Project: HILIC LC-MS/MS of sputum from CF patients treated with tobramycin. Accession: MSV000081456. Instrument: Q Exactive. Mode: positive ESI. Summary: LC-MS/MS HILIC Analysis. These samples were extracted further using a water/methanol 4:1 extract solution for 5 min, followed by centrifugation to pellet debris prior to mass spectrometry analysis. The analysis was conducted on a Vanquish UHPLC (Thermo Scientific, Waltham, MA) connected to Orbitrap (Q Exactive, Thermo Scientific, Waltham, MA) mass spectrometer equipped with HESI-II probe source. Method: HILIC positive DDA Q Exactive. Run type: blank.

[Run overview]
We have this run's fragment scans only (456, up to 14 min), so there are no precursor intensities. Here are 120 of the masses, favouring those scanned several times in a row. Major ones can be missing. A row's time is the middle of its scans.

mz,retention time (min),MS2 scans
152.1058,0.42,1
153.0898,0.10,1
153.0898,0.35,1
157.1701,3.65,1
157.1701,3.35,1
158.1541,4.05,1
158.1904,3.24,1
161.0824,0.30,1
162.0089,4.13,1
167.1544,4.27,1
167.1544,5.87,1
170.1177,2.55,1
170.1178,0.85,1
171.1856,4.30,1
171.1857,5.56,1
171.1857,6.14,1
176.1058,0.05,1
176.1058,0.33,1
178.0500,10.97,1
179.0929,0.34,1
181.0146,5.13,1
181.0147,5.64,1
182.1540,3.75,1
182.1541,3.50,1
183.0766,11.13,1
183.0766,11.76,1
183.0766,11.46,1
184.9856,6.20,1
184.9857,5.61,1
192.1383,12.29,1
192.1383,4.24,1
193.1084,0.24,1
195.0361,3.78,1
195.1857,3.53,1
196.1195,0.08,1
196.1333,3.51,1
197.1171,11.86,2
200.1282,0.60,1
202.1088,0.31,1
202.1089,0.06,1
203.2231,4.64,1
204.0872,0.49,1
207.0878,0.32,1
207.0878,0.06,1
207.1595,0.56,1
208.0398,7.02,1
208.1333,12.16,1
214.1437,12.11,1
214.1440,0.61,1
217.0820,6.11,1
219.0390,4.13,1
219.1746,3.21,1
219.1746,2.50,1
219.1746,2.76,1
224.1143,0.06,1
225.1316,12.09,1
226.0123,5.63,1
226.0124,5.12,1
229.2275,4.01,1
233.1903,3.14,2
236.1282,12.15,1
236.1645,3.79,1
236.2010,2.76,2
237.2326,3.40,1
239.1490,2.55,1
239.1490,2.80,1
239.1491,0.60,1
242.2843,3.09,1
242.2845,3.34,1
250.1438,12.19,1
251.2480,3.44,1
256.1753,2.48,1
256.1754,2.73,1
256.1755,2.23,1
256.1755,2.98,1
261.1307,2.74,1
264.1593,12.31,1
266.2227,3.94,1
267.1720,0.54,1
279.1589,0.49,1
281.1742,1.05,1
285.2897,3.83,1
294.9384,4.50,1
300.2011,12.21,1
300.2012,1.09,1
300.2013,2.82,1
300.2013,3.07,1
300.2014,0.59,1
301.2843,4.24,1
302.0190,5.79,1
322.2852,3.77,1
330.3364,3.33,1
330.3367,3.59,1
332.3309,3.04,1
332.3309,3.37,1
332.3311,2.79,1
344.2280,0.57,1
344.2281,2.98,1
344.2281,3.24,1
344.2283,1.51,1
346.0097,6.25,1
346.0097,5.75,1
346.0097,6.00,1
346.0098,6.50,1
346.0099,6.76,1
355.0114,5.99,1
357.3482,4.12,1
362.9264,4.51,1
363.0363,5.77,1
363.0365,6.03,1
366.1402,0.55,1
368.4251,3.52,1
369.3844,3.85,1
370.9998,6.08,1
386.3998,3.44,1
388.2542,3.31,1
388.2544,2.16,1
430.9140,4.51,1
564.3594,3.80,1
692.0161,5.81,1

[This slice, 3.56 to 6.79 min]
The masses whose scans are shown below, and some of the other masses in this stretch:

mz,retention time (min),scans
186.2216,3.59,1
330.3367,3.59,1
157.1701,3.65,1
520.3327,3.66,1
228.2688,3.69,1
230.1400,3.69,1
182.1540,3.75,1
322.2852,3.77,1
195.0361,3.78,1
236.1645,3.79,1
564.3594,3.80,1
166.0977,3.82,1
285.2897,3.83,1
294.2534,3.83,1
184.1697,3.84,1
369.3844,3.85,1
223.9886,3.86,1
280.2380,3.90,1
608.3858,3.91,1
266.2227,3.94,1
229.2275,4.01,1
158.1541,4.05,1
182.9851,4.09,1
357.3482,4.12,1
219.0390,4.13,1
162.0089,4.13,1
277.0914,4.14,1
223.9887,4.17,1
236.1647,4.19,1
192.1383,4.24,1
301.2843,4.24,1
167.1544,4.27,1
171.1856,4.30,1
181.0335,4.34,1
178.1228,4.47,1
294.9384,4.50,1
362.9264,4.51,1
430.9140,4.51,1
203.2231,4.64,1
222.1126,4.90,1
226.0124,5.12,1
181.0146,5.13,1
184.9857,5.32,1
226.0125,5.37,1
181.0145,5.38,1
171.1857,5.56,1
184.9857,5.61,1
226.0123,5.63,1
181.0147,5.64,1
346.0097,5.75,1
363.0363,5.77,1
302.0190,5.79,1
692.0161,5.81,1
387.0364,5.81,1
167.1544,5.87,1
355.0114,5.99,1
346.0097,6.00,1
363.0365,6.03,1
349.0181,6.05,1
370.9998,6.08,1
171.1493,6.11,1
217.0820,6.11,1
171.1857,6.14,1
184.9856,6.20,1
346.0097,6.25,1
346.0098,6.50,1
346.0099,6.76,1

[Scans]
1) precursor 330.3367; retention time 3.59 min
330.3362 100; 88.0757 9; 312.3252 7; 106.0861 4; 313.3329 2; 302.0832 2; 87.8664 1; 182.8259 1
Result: Composition C20H44NO2+; not identified further.
Peaks: m/z 330.3362 precursor | m/z 312.3252 C20H42NO+ (H2O lost)

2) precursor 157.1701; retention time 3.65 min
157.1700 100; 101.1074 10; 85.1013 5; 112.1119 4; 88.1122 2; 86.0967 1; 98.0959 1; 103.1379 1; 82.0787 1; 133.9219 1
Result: Likely formula C9H20N2 ([M+H]+, ion C9H21N2+). Class: Organonitrogen compounds.
Peaks: m/z 157.1700 precursor | m/z 112.1119 C7H14N+ (C2H7N lost) | m/z 101.1074 C5H13N2+ (C4H8 lost) | m/z 98.0959 C6H12N+ (C3H9N lost) | m/z 88.1122 C5H14N+ (C4H7N lost) | m/z 86.0967 C5H12N+ (C4H9N lost) | m/z 85.1013 C6H13+ (C3H8N2 lost)

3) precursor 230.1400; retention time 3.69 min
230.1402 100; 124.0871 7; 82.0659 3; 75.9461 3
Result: Ion formula probably C12H16N5+.
Peaks: m/z 230.1402 precursor | m/z 124.0871 C6H10N3+ (C6H6N2 lost) | m/z 82.0659 C5H8N+ (C7H8N4 lost)

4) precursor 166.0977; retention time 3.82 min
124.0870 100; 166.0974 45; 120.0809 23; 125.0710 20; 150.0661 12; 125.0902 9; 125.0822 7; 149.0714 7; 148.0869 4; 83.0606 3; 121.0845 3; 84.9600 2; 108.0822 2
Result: Likely formula C8H11N3O ([M+H]+, ion C8H12N3O+).
Peaks: m/z 166.0974 precursor | m/z 150.0661 C7H8N3O+ (CH4 lost) | m/z 149.0714 C8H9N2O+ (NH3 lost) | m/z 125.0710 C6H9N2O+ (C2H3N lost) | m/z 124.0870 C6H10N3+ (C2H2O lost)
Possible structures for C8H11N3O [M+H]+ (probability): N-(2,5-dimethylpyrimidin-4-yl)acetamide, CC(=O)Nc1nc(C)ncc1C (in silico) (0.09) | CC(=O)Nc1cnc(C)nc1C (in silico) (0.04) | CC(=O)Nc1nc(C)cnc1C (in silico) (0.04) | none of these (0.83)

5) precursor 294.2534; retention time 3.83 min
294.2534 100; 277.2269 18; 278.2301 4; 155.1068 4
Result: Likely formula C17H31N3O ([M+H]+, ion C17H32N3O+).
Peaks: m/z 294.2534 precursor | m/z 277.2269 C17H29N2O+ (NH3 lost)

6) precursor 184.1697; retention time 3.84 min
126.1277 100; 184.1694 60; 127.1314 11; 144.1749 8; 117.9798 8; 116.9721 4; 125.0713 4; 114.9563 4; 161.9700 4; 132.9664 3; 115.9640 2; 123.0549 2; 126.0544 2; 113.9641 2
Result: Likely formula C11H21NO ([M+H]+, ion C11H22NO+).
Peaks: m/z 184.1694 precursor | m/z 126.1277 C8H16N+ (C3H6O lost)
Possible structures for C11H21NO [M+H]+ (probability): 4-(cyclohexylamino)pentan-2-one, CC(=O)CC(C)NC1CCCCC1 (0.21) | none of these (0.79)

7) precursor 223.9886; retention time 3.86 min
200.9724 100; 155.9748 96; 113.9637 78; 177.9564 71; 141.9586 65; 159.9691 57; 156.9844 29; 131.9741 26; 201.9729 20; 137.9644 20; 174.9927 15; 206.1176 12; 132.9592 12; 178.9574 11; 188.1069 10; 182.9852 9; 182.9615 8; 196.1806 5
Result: Reads as inorganic or metal-containing ion.

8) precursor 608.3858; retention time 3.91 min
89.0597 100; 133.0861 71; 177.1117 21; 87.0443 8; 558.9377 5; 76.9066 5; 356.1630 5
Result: HO-PEG13-OH, OCCOCCOCCOCCOCCOCCOCCOCCOCCOCCOCCOCCOCCO; C26H54O14, [M+NH4]+. No standard was run. Class: Organooxygen compounds.
Peaks: m/z 177.1117 C8H17O4+ (*CCOCCOCCOCCO) | m/z 133.0861 C6H13O3+ (*CCOCCOCCO) | m/z 89.0597 C4H9O2+ (*CCOCCO) | m/z 87.0443 C4H7O2+
Possible structures for C26H54O14 [M+NH4]+ (probability): HO-PEG13-OH, OCCOCCOCCOCCOCCOCCOCCOCCOCCOCCOCCOCCOCCO (0.96) | none of these (0.04)

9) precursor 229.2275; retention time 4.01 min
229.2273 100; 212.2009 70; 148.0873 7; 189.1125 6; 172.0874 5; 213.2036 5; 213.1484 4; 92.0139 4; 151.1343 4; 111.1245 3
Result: Likely formula C13H28N2O ([M+H]+, ion C13H29N2O+).
Peaks: m/z 229.2273 precursor | m/z 212.2009 C13H26NO+ (NH3 lost)
Possible structures for C13H28N2O [M+H]+ (probability): N-(3-aminopropyl)decanamide, CCCCCCCCCC(=O)NCCCN (0.12) | N-(2-aminoethyl)undecanamide, CCCCCCCCCCC(=O)NCCN (0.06) | CCCCCCCNC(=O)CCCCCN (in silico) (0.03) | none of these (0.79)

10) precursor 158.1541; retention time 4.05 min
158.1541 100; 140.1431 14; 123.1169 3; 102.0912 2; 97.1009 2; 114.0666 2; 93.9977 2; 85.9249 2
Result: Likely formula C9H19NO ([M+H]+, ion C9H20NO+).
Peaks: m/z 158.1541 precursor | m/z 140.1431 C9H18N+ (H2O lost) | m/z 123.1169 C9H15+ (H2O + NH3 lost) | m/z 102.0912 C5H12NO+ (C4H8 lost) | m/z 97.1009 C7H13+ (C2H7NO lost)
Possible structures for C9H19NO [M+H]+ (probability): Azacyclodecan-5-ol, OC1CCCCCNCCC1 (0.07) | NC1CCCCC(O)CCC1 (in silico) (0.07) | none of these (0.86)

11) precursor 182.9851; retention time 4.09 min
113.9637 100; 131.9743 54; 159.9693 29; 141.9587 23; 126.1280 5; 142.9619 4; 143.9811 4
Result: Reads as inorganic or metal-containing ion.

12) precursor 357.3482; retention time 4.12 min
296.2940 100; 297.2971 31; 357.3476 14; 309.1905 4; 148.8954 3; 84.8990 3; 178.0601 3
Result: Ion formula probably C21H45N2O2+.
Peaks: m/z 357.3476 precursor | m/z 296.2940 C19H38NO+ (C2H7NO lost)
Possible structures for C21H44N2O2 [M+H]+ (probability): 3-(hexadecanoylamino)-N,N-dimethylpropan-1-amine oxide, CCCCCCCCCCCCCCCC(=O)NCCC[N+](C)(C)[O-] (0.28) | N-[3-(2-hydroxyethylamino)propyl]hexadecanamide, CCCCCCCCCCCCCCCC(=O)NCCCNCCO (0.22) | N-[2-(2-hydroxyethylamino)ethyl]heptadecanamide, CCCCCCCCCCCCCCCCC(=O)NCCNCCO (0.18) | 6-(2-hydroxyethylamino)-N-tridecylhexanamide, CCCCCCCCCCCCCNC(=O)CCCCCNCCO (0.07) | none of these (0.25)

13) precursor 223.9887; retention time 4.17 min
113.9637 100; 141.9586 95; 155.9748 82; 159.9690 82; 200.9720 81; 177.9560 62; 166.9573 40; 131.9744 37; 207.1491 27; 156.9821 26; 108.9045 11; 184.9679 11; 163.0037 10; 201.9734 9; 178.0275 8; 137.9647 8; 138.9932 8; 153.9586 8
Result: Reads as inorganic or metal-containing ion.

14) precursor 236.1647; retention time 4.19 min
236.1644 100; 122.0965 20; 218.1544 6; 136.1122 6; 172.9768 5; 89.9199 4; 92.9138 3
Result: Composition C14H22NO2+; not identified further.
Peaks: m/z 236.1644 precursor | m/z 218.1544 C14H20NO+ (H2O lost) | m/z 136.1122 C9H14N+ (C5H8O2 lost) | m/z 122.0965 C8H12N+ (C6H10O2 lost)
Possible structures for C14H21NO2 [M+H]+ (probability): 6-(2-phenylethylamino)hexanoic acid, O=C(O)CCCCCNCCc1ccccc1 (0.09) | 6-hydroxy-N-(2-phenylethyl)hexanamide, O=C(CCCCCO)NCCc1ccccc1 (in silico) (0.05) | none of these (0.86)

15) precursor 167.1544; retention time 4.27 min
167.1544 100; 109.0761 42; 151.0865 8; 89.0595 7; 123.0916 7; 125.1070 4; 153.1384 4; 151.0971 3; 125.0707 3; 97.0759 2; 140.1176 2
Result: Composition C10H19N2+; not identified further.
Peaks: m/z 167.1544 precursor | m/z 153.1384 C9H17N2+ (CH2 lost) | m/z 125.1070 C7H13N2+ (C3H6 lost) | m/z 123.0916 C7H11N2+ (C3H8 lost) | m/z 109.0761 C6H9N2+ (C4H10 lost) | m/z 97.0759 C5H9N2+ (C5H10 lost)

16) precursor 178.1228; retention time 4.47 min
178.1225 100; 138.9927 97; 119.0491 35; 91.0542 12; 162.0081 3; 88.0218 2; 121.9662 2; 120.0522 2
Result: Ion formula probably C11H16NO+.

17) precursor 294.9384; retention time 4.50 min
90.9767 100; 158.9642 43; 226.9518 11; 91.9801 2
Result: Reads as salt cluster ion.

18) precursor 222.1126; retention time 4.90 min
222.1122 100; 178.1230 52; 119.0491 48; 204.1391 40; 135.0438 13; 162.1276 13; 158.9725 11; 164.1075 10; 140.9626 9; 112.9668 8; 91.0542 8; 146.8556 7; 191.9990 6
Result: Likely formula C12H15NO3 ([M+H]+, ion C12H16NO3+).
Peaks: m/z 222.1122 precursor | m/z 178.1230 C11H16NO+ (CO2 lost) | m/z 164.1075 C10H14NO+ (C2H2O2 lost) | m/z 135.0438 C8H7O2+ (C4H9NO lost) | m/z 119.0491 C8H7O+ (C4H9NO2 lost) | m/z 91.0542 C7H7+ (C5H9NO3 lost)
Possible structures for C12H15NO3 [M+H]+ (probability): benzyl 3-hydroxypyrrolidine-1-carboxylate, O=C(OCc1ccccc1)N1CCC(O)C1 (0.11) | 2-[(4-methylbenzoyl)amino]butanoic acid, CCC(NC(=O)c1ccc(C)cc1)C(=O)O (0.06) | none of these (0.83)

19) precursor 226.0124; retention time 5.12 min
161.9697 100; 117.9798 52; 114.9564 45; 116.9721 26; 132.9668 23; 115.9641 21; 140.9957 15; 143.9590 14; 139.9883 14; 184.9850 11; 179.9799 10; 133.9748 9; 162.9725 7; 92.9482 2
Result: Reads as inorganic or metal-containing ion.

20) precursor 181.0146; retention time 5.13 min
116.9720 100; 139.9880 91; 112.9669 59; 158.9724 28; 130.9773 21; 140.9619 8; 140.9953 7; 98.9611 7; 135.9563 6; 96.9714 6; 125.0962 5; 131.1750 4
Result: Reads as inorganic or metal-containing ion.

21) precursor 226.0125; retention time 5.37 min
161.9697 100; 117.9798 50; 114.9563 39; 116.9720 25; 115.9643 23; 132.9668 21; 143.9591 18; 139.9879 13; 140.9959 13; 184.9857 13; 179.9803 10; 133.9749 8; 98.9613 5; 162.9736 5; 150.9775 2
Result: Reads as inorganic or metal-containing ion.

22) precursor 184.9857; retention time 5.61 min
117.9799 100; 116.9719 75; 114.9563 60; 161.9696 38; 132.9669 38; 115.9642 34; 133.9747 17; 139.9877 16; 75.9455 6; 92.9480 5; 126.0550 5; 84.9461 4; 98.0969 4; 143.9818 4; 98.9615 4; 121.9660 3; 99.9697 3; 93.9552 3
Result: Reads as inorganic or metal-containing ion.

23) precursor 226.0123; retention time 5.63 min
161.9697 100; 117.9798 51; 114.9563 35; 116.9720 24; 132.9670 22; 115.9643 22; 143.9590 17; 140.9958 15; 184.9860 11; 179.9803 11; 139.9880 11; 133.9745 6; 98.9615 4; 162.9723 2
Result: Reads as inorganic or metal-containing ion.

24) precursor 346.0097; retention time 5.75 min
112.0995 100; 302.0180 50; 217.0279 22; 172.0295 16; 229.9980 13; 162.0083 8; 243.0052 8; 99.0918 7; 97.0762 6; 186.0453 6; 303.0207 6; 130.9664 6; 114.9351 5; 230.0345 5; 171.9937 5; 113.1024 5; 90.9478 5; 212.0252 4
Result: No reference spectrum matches. Formula: undetermined. By mass alone: 99.0918 C5H11N2+, 97.0762 C5H9N2+.

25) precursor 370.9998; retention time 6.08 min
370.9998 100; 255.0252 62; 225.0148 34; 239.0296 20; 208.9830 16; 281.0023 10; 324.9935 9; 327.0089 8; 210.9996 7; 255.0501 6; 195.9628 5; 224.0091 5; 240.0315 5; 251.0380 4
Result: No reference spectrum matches. Ranked ion formulas (unconfirmed): C9H9N4NaO9P+ 0.11. Neutral losses: CO2 to 327.0089, CH2O2 to 324.9935.

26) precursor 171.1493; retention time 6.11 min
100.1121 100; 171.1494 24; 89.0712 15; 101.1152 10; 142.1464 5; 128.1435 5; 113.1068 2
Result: Likely formula C9H18N2O ([M+H]+, ion C9H19N2O+).
Peaks: m/z 171.1494 precursor | m/z 128.1435 C8H18N+ (HNCO lost) | m/z 100.1121 C6H14N+ (C3H5NO lost) | m/z 89.0712 C3H9N2O+ (C6H10 lost)
Possible structures for C9H18N2O [M+H]+ (probability): 2-amino-N-cyclohexylpropanamide, CC(N)C(=O)NC1CCCCC1 (0.11) | 1-Cyclohexyl-3-ethylurea, CCNC(=O)NC1CCCCC1 (0.11) | none of these (0.78)

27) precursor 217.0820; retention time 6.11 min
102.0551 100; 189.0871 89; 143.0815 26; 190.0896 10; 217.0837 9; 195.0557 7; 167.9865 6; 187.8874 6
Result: Likely formula C8H12N2O5 ([M+H]+, ion C8H13N2O5+). Class: Carboxylic acids and derivatives.
Peaks: m/z 217.0837 precursor | m/z 189.0871 C7H13N2O4+ (CO lost) | m/z 143.0815 C6H11N2O2+ (C2H2O3 lost) | m/z 102.0551 C4H8NO2+ (C4H5NO3 lost)
Possible structures (probability): 2-[4-(carboxymethyl)-3-oxopiperazin-1-yl]acetic acid, O=C(O)CN1CCN(CC(=O)O)C(=O)C1 as [M+H]+ (0.19) | Ethylenediaminetriacetic acid, O=C(O)CNCCN(CC(=O)O)CC(=O)O as [M+H-H2O]+ (0.13) | CC(C(=O)O)N1CC(C(=O)O)NCC1=O as [M+H]+ (in silico) (0.03) | none of these (0.65)

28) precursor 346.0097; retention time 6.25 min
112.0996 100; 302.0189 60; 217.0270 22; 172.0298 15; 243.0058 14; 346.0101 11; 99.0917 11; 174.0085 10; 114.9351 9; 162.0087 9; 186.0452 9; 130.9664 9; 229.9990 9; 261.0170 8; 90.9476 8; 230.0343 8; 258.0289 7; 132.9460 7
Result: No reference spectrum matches. Formula: undetermined. Neutral losses: CO2 to 302.0189. By mass alone: 99.0917 C5H11N2+.

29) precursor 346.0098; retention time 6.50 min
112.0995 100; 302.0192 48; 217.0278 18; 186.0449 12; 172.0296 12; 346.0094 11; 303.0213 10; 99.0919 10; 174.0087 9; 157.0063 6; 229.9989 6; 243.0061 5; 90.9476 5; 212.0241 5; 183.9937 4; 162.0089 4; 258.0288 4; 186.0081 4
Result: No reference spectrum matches. Formula: undetermined. Neutral losses: CO2 to 302.0192. By mass alone: 99.0919 C5H11N2+.

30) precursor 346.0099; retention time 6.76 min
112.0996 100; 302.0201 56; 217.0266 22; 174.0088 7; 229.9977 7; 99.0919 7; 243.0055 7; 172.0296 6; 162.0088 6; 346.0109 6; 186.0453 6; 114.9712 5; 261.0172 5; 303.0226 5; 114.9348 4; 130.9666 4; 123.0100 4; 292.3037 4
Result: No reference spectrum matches. Formula: undetermined. Neutral losses: CO2 to 302.0201. By mass alone: 99.0919 C5H11N2+.

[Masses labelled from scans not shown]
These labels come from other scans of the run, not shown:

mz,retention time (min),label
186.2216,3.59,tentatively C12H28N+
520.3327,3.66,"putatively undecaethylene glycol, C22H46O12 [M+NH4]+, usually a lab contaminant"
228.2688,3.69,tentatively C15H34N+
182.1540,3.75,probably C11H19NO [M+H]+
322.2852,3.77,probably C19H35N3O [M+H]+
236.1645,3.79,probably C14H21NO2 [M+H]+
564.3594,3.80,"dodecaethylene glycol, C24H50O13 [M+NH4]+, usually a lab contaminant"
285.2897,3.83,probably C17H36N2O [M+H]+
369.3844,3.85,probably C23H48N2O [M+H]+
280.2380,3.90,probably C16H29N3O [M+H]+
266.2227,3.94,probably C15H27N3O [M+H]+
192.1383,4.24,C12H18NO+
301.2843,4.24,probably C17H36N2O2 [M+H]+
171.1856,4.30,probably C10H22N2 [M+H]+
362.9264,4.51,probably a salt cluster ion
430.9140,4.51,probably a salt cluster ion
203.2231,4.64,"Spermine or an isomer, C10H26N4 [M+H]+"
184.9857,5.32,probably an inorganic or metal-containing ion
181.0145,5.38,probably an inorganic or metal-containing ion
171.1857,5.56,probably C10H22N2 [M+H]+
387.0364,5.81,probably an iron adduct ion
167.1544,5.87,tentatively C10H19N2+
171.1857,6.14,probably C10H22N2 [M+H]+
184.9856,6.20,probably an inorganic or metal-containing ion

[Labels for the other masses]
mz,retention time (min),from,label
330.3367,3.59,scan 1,C20H44NO2+
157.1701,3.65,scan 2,probably C9H20N2 [M+H]+
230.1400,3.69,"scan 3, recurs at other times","tentatively C12H16N5+ (perhaps background, or a peak's tail)"
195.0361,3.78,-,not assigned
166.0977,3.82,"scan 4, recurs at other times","probably C8H11N3O [M+H]+ (perhaps background, or a peak's tail)"
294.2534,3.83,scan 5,probably C17H31N3O [M+H]+
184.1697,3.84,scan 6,probably C11H21NO [M+H]+
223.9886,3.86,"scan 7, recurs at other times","probably an inorganic or metal-containing ion (perhaps background, or a peak's tail)"
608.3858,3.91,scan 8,"HO-PEG13-OH, C26H54O14 [M+NH4]+, usually a lab contaminant"
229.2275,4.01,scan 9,probably C13H28N2O [M+H]+
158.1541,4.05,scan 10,probably C9H19NO [M+H]+
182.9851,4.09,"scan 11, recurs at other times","probably an inorganic or metal-containing ion (perhaps background, or a peak's tail)"
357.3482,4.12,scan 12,tentatively C21H45N2O2+
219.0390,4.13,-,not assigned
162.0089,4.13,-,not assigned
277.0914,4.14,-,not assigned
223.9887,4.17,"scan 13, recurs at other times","probably an inorganic or metal-containing ion (perhaps background, or a peak's tail)"
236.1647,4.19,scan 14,C14H22NO2+
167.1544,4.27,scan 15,C10H19N2+
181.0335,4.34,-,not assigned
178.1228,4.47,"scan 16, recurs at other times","tentatively C11H16NO+ (perhaps background, or a peak's tail)"
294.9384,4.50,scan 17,probably a salt cluster ion
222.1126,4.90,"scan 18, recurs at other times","probably C12H15NO3 [M+H]+ (perhaps background, or a peak's tail)"
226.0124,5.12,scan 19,probably an inorganic or metal-containing ion
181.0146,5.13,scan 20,probably an inorganic or metal-containing ion
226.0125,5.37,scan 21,probably an inorganic or metal-containing ion
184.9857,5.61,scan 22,probably an inorganic or metal-containing ion
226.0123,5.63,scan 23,probably an inorganic or metal-containing ion
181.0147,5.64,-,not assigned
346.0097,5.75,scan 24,not assigned
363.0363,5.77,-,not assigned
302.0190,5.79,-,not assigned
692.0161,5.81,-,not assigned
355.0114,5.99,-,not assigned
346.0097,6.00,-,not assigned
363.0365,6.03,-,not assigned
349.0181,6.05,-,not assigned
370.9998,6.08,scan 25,not assigned
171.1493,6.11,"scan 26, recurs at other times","probably C9H18N2O [M+H]+ (perhaps background, or a peak's tail)"
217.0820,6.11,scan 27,probably C8H12N2O5 [M+H]+
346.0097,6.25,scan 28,not assigned
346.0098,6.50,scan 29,not assigned
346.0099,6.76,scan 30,not assigned